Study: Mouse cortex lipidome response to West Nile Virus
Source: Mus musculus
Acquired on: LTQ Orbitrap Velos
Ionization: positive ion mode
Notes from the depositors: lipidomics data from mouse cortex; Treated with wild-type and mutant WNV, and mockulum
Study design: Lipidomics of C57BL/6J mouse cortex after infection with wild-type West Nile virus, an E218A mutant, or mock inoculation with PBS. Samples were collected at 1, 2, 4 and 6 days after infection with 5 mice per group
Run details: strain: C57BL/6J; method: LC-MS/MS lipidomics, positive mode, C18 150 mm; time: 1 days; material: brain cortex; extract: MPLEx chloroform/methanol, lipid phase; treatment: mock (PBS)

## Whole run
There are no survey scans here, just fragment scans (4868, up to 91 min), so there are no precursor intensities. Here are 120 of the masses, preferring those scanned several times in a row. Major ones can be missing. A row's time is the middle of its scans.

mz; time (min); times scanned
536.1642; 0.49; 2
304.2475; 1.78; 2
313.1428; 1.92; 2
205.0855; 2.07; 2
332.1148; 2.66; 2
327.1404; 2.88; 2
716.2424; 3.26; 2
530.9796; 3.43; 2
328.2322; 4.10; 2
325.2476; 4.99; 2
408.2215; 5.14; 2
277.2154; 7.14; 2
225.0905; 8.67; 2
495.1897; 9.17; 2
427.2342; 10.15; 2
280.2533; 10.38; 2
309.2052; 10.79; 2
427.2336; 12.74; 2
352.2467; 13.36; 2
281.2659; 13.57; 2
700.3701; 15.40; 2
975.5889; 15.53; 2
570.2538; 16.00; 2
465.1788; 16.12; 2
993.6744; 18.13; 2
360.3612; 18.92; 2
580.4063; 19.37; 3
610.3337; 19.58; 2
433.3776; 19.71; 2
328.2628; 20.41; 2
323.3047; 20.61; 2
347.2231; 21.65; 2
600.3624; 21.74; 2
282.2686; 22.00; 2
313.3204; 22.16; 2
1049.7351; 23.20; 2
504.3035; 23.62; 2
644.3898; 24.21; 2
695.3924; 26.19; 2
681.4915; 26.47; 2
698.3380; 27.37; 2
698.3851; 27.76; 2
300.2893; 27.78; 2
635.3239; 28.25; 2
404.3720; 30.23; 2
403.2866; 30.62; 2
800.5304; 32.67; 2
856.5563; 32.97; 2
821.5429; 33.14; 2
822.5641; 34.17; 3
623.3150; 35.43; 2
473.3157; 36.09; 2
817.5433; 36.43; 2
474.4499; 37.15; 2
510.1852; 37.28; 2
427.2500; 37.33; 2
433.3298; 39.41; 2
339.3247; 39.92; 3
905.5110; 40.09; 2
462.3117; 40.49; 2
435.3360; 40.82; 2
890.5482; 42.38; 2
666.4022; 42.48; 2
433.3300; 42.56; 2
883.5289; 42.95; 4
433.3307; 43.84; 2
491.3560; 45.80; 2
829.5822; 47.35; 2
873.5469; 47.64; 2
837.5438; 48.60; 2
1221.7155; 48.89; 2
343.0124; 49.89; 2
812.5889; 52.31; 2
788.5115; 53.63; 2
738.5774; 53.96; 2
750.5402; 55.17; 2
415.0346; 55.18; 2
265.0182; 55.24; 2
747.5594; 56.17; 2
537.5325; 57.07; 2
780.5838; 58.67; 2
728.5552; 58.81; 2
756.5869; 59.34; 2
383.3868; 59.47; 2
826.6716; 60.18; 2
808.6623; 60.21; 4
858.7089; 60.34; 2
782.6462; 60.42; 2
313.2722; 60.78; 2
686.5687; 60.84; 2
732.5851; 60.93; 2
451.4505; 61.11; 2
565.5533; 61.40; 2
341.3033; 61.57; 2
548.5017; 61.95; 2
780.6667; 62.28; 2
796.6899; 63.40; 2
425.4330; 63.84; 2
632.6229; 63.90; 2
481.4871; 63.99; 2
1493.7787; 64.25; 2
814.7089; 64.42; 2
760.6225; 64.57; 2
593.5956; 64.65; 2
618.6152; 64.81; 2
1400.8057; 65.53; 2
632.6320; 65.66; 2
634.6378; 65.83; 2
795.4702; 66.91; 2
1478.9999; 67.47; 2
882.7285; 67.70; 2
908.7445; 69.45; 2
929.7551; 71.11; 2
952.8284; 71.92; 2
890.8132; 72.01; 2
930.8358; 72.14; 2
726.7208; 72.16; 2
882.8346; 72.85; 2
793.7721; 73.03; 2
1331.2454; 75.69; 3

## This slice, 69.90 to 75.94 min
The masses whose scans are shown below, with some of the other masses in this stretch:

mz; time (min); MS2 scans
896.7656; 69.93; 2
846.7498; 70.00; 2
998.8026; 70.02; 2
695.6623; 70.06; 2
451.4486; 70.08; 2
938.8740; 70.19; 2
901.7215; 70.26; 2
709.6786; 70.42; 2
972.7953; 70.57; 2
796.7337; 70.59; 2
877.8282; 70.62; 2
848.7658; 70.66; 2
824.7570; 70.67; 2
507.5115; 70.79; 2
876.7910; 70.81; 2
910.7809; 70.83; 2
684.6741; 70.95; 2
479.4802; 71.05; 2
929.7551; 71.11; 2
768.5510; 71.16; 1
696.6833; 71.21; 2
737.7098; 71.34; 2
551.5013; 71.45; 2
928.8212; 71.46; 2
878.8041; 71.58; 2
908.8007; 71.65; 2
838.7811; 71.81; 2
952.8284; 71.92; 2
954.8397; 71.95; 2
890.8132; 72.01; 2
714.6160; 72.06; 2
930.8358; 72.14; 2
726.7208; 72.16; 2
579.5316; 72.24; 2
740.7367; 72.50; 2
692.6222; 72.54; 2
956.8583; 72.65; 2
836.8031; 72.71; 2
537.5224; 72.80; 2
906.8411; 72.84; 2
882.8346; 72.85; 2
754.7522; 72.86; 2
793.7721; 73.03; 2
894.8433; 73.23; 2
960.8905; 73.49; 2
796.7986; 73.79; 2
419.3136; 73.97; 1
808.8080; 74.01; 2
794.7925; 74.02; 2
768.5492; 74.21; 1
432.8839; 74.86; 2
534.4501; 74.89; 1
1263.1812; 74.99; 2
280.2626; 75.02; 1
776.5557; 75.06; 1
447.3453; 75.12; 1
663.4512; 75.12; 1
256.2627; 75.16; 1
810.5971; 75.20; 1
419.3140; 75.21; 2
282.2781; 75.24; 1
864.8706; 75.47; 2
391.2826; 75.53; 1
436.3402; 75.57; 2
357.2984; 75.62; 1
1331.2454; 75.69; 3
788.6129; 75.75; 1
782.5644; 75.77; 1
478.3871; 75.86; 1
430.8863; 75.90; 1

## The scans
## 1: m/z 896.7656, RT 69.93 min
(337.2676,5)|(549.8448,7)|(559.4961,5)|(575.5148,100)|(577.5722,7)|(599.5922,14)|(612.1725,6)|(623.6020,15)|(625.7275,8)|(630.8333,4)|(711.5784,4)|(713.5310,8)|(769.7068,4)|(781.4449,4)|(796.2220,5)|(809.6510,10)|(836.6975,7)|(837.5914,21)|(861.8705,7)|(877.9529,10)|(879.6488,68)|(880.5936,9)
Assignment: Ion C57H102NO6+, likely [M+NH4]+ of C57H98O6; structure open.

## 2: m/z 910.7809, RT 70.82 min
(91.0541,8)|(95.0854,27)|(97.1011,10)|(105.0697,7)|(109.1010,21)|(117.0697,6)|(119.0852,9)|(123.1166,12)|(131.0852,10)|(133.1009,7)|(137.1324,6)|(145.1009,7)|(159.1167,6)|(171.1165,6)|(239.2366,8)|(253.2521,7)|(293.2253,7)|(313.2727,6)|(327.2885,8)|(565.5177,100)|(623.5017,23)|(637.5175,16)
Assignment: triacylglycerol; TG 55:6; C58H100O6; [M+NH4]+. Only the total of carbons and double bonds is known.
Assigned peaks: m/z 637.5175 C42H69O4+ | m/z 623.5017 C41H67O4+ | m/z 565.5177 C36H69O4+ | m/z 327.2885 C20H39O3+ | m/z 313.2727 C19H37O3+ | m/z 293.2253 C22H29+ | m/z 253.2521 C17H33O+ | m/z 239.2366 C16H31O+ | m/z 171.1165 C13H15+ | m/z 159.1167 C12H15+ | m/z 145.1009 C11H13+ | m/z 137.1324 C10H17+ | m/z 133.1009 C10H13+ | m/z 131.0852 C10H11+ | m/z 123.1166 C9H15+ | m/z 119.0852 C9H11+ | m/z 117.0697 C9H9+ | m/z 109.1010 C8H13+ | m/z 105.0697 C8H9+ | m/z 97.1011 C7H13+ | m/z 95.0854 C7H11+ | m/z 91.0541 C7H7+

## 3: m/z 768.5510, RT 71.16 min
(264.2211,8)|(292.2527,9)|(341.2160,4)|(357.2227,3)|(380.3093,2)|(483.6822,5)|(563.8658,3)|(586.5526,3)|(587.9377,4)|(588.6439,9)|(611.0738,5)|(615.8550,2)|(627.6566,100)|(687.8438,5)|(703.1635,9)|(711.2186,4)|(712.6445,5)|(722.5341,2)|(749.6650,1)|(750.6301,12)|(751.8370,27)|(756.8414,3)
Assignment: Ion formula probably C43H79NO8P+. Some main peaks are unassigned, so the spectrum may be mixed.

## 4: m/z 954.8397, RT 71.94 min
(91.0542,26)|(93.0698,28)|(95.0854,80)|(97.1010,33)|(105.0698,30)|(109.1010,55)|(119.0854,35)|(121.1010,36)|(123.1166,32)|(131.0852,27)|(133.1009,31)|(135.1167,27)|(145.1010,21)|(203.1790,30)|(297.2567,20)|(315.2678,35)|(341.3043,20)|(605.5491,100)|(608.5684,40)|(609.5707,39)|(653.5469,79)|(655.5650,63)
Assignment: The ion is C61H112NO6+.
Assigned peaks: m/z 655.5650 C43H75O4+ | m/z 653.5469 C43H73O4+ | m/z 605.5491 C39H73O4+ | m/z 341.3043 C21H41O3+ | m/z 315.2678 C22H35O+ | m/z 297.2567 C22H33+ | m/z 203.1790 C15H23+ | m/z 145.1010 C11H13+ | m/z 135.1167 C10H15+ | m/z 133.1009 C10H13+ | m/z 131.0852 C10H11+ | m/z 123.1166 C9H15+ | m/z 121.1010 C9H13+ | m/z 119.0854 C9H11+ | m/z 109.1010 C8H13+ | m/z 105.0698 C8H9+ | m/z 97.1010 C7H13+ | m/z 95.0854 C7H11+ | m/z 93.0698 C7H9+ | m/z 91.0542 C7H7+

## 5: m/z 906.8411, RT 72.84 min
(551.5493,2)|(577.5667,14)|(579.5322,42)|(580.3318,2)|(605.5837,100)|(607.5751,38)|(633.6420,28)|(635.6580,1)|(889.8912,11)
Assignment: Ion formula probably C57H112NO6+.
Assigned peaks: m/z 605.5837 C40H77O3+ | m/z 579.5322 C37H71O4+

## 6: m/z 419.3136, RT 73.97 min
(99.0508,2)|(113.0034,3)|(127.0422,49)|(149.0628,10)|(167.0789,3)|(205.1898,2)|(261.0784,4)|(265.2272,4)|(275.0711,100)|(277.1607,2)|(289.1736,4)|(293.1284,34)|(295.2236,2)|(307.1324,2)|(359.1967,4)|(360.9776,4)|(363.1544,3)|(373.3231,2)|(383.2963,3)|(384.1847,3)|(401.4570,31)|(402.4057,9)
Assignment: Ion formula probably C26H43O4+. Another ion of the same compound would help confirm this. Some main peaks are unassigned, so the spectrum may be mixed.

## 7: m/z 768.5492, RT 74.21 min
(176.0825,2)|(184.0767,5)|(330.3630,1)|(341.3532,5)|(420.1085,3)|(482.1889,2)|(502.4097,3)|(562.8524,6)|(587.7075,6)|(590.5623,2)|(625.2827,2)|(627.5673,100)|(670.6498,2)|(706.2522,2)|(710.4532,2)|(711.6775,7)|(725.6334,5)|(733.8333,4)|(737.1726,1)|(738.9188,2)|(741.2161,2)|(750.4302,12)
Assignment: Ion formula probably C43H79NO8P+.
Assigned peaks: m/z 627.5673 C42H75O3+

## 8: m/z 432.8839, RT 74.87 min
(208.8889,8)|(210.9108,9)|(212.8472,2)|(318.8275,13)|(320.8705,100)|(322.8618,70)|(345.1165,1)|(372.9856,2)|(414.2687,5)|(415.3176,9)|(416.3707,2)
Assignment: Likely inorganic or metal-containing ion. This scan alone may not settle the call.

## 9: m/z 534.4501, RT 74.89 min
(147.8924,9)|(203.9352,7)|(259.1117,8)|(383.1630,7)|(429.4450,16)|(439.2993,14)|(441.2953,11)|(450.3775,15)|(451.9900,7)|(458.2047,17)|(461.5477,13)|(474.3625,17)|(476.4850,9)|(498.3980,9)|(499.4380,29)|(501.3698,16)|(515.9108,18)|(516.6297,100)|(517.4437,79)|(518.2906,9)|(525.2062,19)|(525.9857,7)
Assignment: Ion formula probably C33H60NO4+. Some main peaks are unassigned, so the spectrum may be mixed.

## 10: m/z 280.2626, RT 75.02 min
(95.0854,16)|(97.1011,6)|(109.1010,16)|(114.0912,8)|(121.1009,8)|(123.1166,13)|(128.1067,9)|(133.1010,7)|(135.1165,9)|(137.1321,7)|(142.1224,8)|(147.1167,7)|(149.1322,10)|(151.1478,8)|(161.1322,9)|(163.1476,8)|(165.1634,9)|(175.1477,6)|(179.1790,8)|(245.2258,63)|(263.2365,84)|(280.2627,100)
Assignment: A weak lead: FA 18:2 amide, C18H33NO, [M+H]+.
Assigned peaks: m/z 280.2627 C18H34NO+ (precursor) | m/z 263.2365 C18H31O+ (NH3 lost) | m/z 245.2258 C18H29+ (H2O + NH3 lost) | m/z 179.1790 C13H23+ | m/z 165.1634 C12H21+ | m/z 163.1476 C12H19+ | m/z 151.1478 C11H19+ | m/z 149.1322 C11H17+ | m/z 147.1167 C11H15+ | m/z 142.1224 C8H16NO+ | m/z 137.1321 C10H17+ | m/z 135.1165 C10H15+ | m/z 133.1010 C10H13+ | m/z 128.1067 C7H14NO+ | m/z 123.1166 C9H15+ | m/z 121.1009 C9H13+ | m/z 114.0912 C6H12NO+ | m/z 109.1010 C8H13+ | m/z 97.1011 C7H13+ | m/z 95.0854 C7H11+

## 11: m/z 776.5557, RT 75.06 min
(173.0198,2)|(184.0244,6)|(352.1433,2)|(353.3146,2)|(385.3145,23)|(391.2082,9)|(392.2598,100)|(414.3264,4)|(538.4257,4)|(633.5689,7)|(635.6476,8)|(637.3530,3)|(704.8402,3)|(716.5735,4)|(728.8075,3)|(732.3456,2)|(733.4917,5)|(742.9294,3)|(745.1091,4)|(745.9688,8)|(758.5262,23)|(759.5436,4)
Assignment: A weak lead: PE 40:5, C45H80NO8P, [M+H-H2O]+. This scan alone may not settle the call.
Assigned peaks: m/z 758.5262 C45H75O7P+• | m/z 392.2598 C26H34NO2+

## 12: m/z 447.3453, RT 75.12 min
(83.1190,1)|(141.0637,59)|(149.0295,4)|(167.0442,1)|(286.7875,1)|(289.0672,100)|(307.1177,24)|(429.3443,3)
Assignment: Ion formula probably C28H47O4+. This scan alone may not settle the call. Some main peaks are unassigned, so the spectrum may be mixed.

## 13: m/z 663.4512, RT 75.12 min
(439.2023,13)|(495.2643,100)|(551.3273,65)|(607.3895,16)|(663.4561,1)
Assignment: [M+H]+ of C42H63O4P, probably Tris(2,4-di-tert-butylphenyl)phosphate, CC(C)(C)c1ccc(OP(=O)(Oc2ccc(C(C)(C)C)cc2C(C)(C)C)Oc2ccc(C(C)(C)C)cc2C(C)(C)C)c(C(C)(C)C)c1. Likely class: Organic phosphoric acids and derivatives.
Candidates for C42H63O4P [M+H]+, with the chance of each: Tris(2,4-di-tert-butylphenyl)phosphate, CC(C)(C)c1ccc(OP(=O)(Oc2ccc(C(C)(C)C)cc2C(C)(C)C)Oc2ccc(C(C)(C)C)cc2C(C)(C)C)c(C(C)(C)C)c1: 0.80 | tris(3,5-ditert-butylphenyl) phosphate, CC(C)(C)c1cc(OP(=O)(Oc2cc(C(C)(C)C)cc(C(C)(C)C)c2)Oc2cc(C(C)(C)C)cc(C(C)(C)C)c2)cc(C(C)(C)C)c1: 0.04 | none of these: 0.16
Assigned peaks: m/z 663.4561 C42H64O4P+ (precursor) | m/z 607.3895 C38H56O4P+ (C4H8 lost) | m/z 551.3273 C34H48O4P+ | m/z 495.2643 C30H40O4P+ | m/z 439.2023 C26H32O4P+

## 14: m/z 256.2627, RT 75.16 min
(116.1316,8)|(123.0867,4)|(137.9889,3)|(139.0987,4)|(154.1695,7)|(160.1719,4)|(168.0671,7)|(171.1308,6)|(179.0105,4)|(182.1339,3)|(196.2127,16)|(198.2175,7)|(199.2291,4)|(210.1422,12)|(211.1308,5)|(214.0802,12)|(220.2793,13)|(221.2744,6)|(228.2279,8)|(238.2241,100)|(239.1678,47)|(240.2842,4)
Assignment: Ion formula probably C16H34NO+.

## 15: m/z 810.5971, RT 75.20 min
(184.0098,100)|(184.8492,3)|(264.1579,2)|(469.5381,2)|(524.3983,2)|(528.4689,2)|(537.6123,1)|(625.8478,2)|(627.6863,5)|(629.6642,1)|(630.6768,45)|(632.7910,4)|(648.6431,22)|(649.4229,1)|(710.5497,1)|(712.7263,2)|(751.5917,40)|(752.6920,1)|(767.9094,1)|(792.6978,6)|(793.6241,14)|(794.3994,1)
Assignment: Ion formula probably C46H85NO8P+.

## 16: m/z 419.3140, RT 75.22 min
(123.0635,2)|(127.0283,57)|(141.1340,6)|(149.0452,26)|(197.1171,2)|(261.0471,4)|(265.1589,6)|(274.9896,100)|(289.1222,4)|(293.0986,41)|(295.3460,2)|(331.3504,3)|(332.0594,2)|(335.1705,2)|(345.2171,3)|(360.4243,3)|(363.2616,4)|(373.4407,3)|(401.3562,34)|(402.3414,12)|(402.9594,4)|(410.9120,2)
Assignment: The ion is C26H43O4+. This scan alone may not settle the call. Some main peaks are unassigned, so the spectrum may be mixed.

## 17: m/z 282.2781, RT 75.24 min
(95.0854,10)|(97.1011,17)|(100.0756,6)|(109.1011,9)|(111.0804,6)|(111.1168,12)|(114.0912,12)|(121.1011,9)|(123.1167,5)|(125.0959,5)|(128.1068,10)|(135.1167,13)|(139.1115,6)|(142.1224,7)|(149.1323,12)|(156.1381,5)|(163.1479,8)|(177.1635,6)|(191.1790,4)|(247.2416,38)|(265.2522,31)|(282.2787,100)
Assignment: A weak lead: FA 18:1 amide, C18H35NO, [M+H]+.
Assigned peaks: m/z 282.2787 C18H36NO+ (precursor) | m/z 265.2522 C18H33O+ (NH3 lost) | m/z 247.2416 C18H31+ (H2O + NH3 lost) | m/z 156.1381 C9H18NO+ | m/z 149.1323 C11H17+ | m/z 142.1224 C8H16NO+ | m/z 139.1115 C9H15O+ | m/z 135.1167 C10H15+ | m/z 128.1068 C7H14NO+ | m/z 125.0959 C8H13O+ | m/z 123.1167 C9H15+ | m/z 121.1011 C9H13+ | m/z 114.0912 C6H12NO+ | m/z 111.1168 C8H15+ | m/z 111.0804 C7H11O+ | m/z 109.1011 C8H13+ | m/z 100.0756 C5H10NO+ | m/z 97.1011 C7H13+ | m/z 95.0854 C7H11+

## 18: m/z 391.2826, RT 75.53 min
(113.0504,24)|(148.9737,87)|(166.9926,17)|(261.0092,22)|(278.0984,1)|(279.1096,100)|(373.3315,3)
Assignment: Ion formula probably C24H39O4+. This scan alone may not settle the call. Some main peaks are unassigned, so the spectrum may be mixed.

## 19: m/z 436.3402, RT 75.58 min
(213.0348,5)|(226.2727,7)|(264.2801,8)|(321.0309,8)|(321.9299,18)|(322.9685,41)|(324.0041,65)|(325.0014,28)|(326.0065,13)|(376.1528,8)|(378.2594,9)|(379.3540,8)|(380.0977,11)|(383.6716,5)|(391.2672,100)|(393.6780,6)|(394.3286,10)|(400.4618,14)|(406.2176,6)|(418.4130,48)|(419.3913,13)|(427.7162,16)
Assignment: Ion formula probably C26H46NO4+. Some main peaks are unassigned, so the spectrum may be mixed.

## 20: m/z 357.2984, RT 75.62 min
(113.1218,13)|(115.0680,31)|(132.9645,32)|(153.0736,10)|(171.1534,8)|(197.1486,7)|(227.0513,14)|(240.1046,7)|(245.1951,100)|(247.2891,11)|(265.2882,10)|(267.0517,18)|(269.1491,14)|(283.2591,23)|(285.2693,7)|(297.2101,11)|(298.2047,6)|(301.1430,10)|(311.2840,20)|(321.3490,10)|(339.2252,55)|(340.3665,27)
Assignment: Ion formula probably C21H41O4+. This scan alone may not settle the call. Some main peaks are unassigned, so the spectrum may be mixed.

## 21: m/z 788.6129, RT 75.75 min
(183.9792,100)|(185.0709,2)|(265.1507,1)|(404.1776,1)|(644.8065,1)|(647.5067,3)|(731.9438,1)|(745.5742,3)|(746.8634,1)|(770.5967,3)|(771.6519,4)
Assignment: Likely the lipid PC 36:1 (C44H86NO8P, [M+H]+).

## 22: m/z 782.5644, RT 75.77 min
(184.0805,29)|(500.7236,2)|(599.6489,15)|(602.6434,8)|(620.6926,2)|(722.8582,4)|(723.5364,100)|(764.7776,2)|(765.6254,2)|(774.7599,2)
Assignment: Ion formula probably C42H82NNaO8P+. This scan alone may not settle the call.

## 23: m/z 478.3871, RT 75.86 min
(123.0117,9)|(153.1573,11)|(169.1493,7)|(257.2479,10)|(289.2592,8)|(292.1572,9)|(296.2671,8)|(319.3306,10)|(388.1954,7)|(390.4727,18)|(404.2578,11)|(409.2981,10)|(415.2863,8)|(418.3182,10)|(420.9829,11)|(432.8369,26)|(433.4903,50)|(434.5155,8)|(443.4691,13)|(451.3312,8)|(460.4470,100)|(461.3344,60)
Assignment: Ion formula probably C29H52NO4+. Some main peaks are unassigned, so the spectrum may be mixed.

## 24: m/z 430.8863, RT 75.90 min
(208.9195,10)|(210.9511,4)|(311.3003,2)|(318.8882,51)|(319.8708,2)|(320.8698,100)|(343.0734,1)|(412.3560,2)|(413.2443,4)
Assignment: Likely inorganic or metal-containing ion.

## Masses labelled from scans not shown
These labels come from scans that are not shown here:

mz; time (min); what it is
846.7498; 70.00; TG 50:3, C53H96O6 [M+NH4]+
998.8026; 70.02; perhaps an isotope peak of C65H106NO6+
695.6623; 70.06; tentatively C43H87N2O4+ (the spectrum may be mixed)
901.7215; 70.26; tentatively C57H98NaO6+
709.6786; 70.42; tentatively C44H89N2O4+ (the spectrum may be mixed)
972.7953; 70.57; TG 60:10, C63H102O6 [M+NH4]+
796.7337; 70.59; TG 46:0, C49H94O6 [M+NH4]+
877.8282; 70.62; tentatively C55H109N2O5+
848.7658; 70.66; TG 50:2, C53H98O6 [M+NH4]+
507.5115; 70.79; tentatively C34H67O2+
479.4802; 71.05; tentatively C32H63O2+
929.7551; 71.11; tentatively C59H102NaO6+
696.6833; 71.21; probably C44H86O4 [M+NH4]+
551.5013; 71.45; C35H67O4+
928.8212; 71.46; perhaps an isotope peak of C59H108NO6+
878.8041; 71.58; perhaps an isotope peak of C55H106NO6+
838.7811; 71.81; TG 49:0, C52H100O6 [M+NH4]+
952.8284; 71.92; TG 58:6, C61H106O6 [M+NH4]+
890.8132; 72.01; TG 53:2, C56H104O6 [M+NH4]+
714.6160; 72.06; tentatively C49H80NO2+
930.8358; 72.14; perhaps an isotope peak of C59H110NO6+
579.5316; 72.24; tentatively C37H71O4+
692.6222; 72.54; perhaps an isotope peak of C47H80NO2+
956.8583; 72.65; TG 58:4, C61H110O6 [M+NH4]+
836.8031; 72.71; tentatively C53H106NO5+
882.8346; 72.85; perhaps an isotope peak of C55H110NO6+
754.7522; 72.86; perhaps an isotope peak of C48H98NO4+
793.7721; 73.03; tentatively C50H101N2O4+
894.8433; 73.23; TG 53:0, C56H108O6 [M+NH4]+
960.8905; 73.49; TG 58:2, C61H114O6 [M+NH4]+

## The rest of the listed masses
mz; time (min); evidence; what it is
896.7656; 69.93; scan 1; probably C57H98O6 [M+NH4]+
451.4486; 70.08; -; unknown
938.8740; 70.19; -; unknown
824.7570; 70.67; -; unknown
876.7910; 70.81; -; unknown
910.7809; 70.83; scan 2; TG 55:6, C58H100O6 [M+NH4]+
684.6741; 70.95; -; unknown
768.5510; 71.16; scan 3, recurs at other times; tentatively C43H79NO8P+ (the spectrum may be mixed) (perhaps background, or a peak's tail)
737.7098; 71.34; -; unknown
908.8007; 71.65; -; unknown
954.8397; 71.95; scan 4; C61H112NO6+
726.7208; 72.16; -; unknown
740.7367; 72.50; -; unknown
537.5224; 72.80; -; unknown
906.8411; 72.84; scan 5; tentatively C57H112NO6+
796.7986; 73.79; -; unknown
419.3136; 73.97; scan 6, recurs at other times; tentatively C26H43O4+ (the spectrum may be mixed) (perhaps background, or a peak's tail)
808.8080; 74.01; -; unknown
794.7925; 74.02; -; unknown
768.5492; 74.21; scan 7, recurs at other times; tentatively C43H79NO8P+ (perhaps background, or a peak's tail)
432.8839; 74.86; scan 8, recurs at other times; probably an inorganic or metal-containing ion (perhaps background, or a peak's tail)
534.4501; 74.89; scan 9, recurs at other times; tentatively C33H60NO4+ (the spectrum may be mixed) (perhaps background, or a peak's tail)
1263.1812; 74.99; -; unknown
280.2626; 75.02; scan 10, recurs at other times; tentatively FA 18:2 amide, C18H33NO [M+H]+ (perhaps background, or a peak's tail)
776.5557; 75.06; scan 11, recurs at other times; tentatively PE 40:5, C45H80NO8P [M+H-H2O]+ (perhaps background, or a peak's tail)
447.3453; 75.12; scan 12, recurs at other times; tentatively C28H47O4+ (the spectrum may be mixed) (perhaps background, or a peak's tail)
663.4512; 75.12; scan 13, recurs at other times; likely Tris(2,4-di-tert-butylphenyl)phosphate, C42H63O4P [M+H]+, usually a lab contaminant (perhaps background, or a peak's tail)
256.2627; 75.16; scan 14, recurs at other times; tentatively C16H34NO+ (perhaps background, or a peak's tail)
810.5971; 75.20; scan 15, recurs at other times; tentatively C46H85NO8P+ (perhaps background, or a peak's tail)
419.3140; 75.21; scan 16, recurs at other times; probably C26H43O4+ (the spectrum may be mixed) (perhaps background, or a peak's tail)
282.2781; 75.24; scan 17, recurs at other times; tentatively FA 18:1 amide, C18H35NO [M+H]+, usually a lab contaminant (perhaps background, or a peak's tail)
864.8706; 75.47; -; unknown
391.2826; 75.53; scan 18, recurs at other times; tentatively C24H39O4+ (the spectrum may be mixed) (perhaps background, or a peak's tail)
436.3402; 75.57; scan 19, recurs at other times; tentatively C26H46NO4+ (the spectrum may be mixed) (perhaps background, or a peak's tail)
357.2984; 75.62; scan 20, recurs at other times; tentatively C21H41O4+ (the spectrum may be mixed) (perhaps background, or a peak's tail)
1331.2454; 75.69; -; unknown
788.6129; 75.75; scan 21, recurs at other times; likely PC 36:1, C44H86NO8P [M+H]+ (perhaps background, or a peak's tail)
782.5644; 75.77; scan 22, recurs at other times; tentatively C42H82NNaO8P+ (perhaps background, or a peak's tail)
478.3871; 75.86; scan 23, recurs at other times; tentatively C29H52NO4+ (the spectrum may be mixed) (perhaps background, or a peak's tail)
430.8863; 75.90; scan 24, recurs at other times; probably an inorganic or metal-containing ion (perhaps background, or a peak's tail)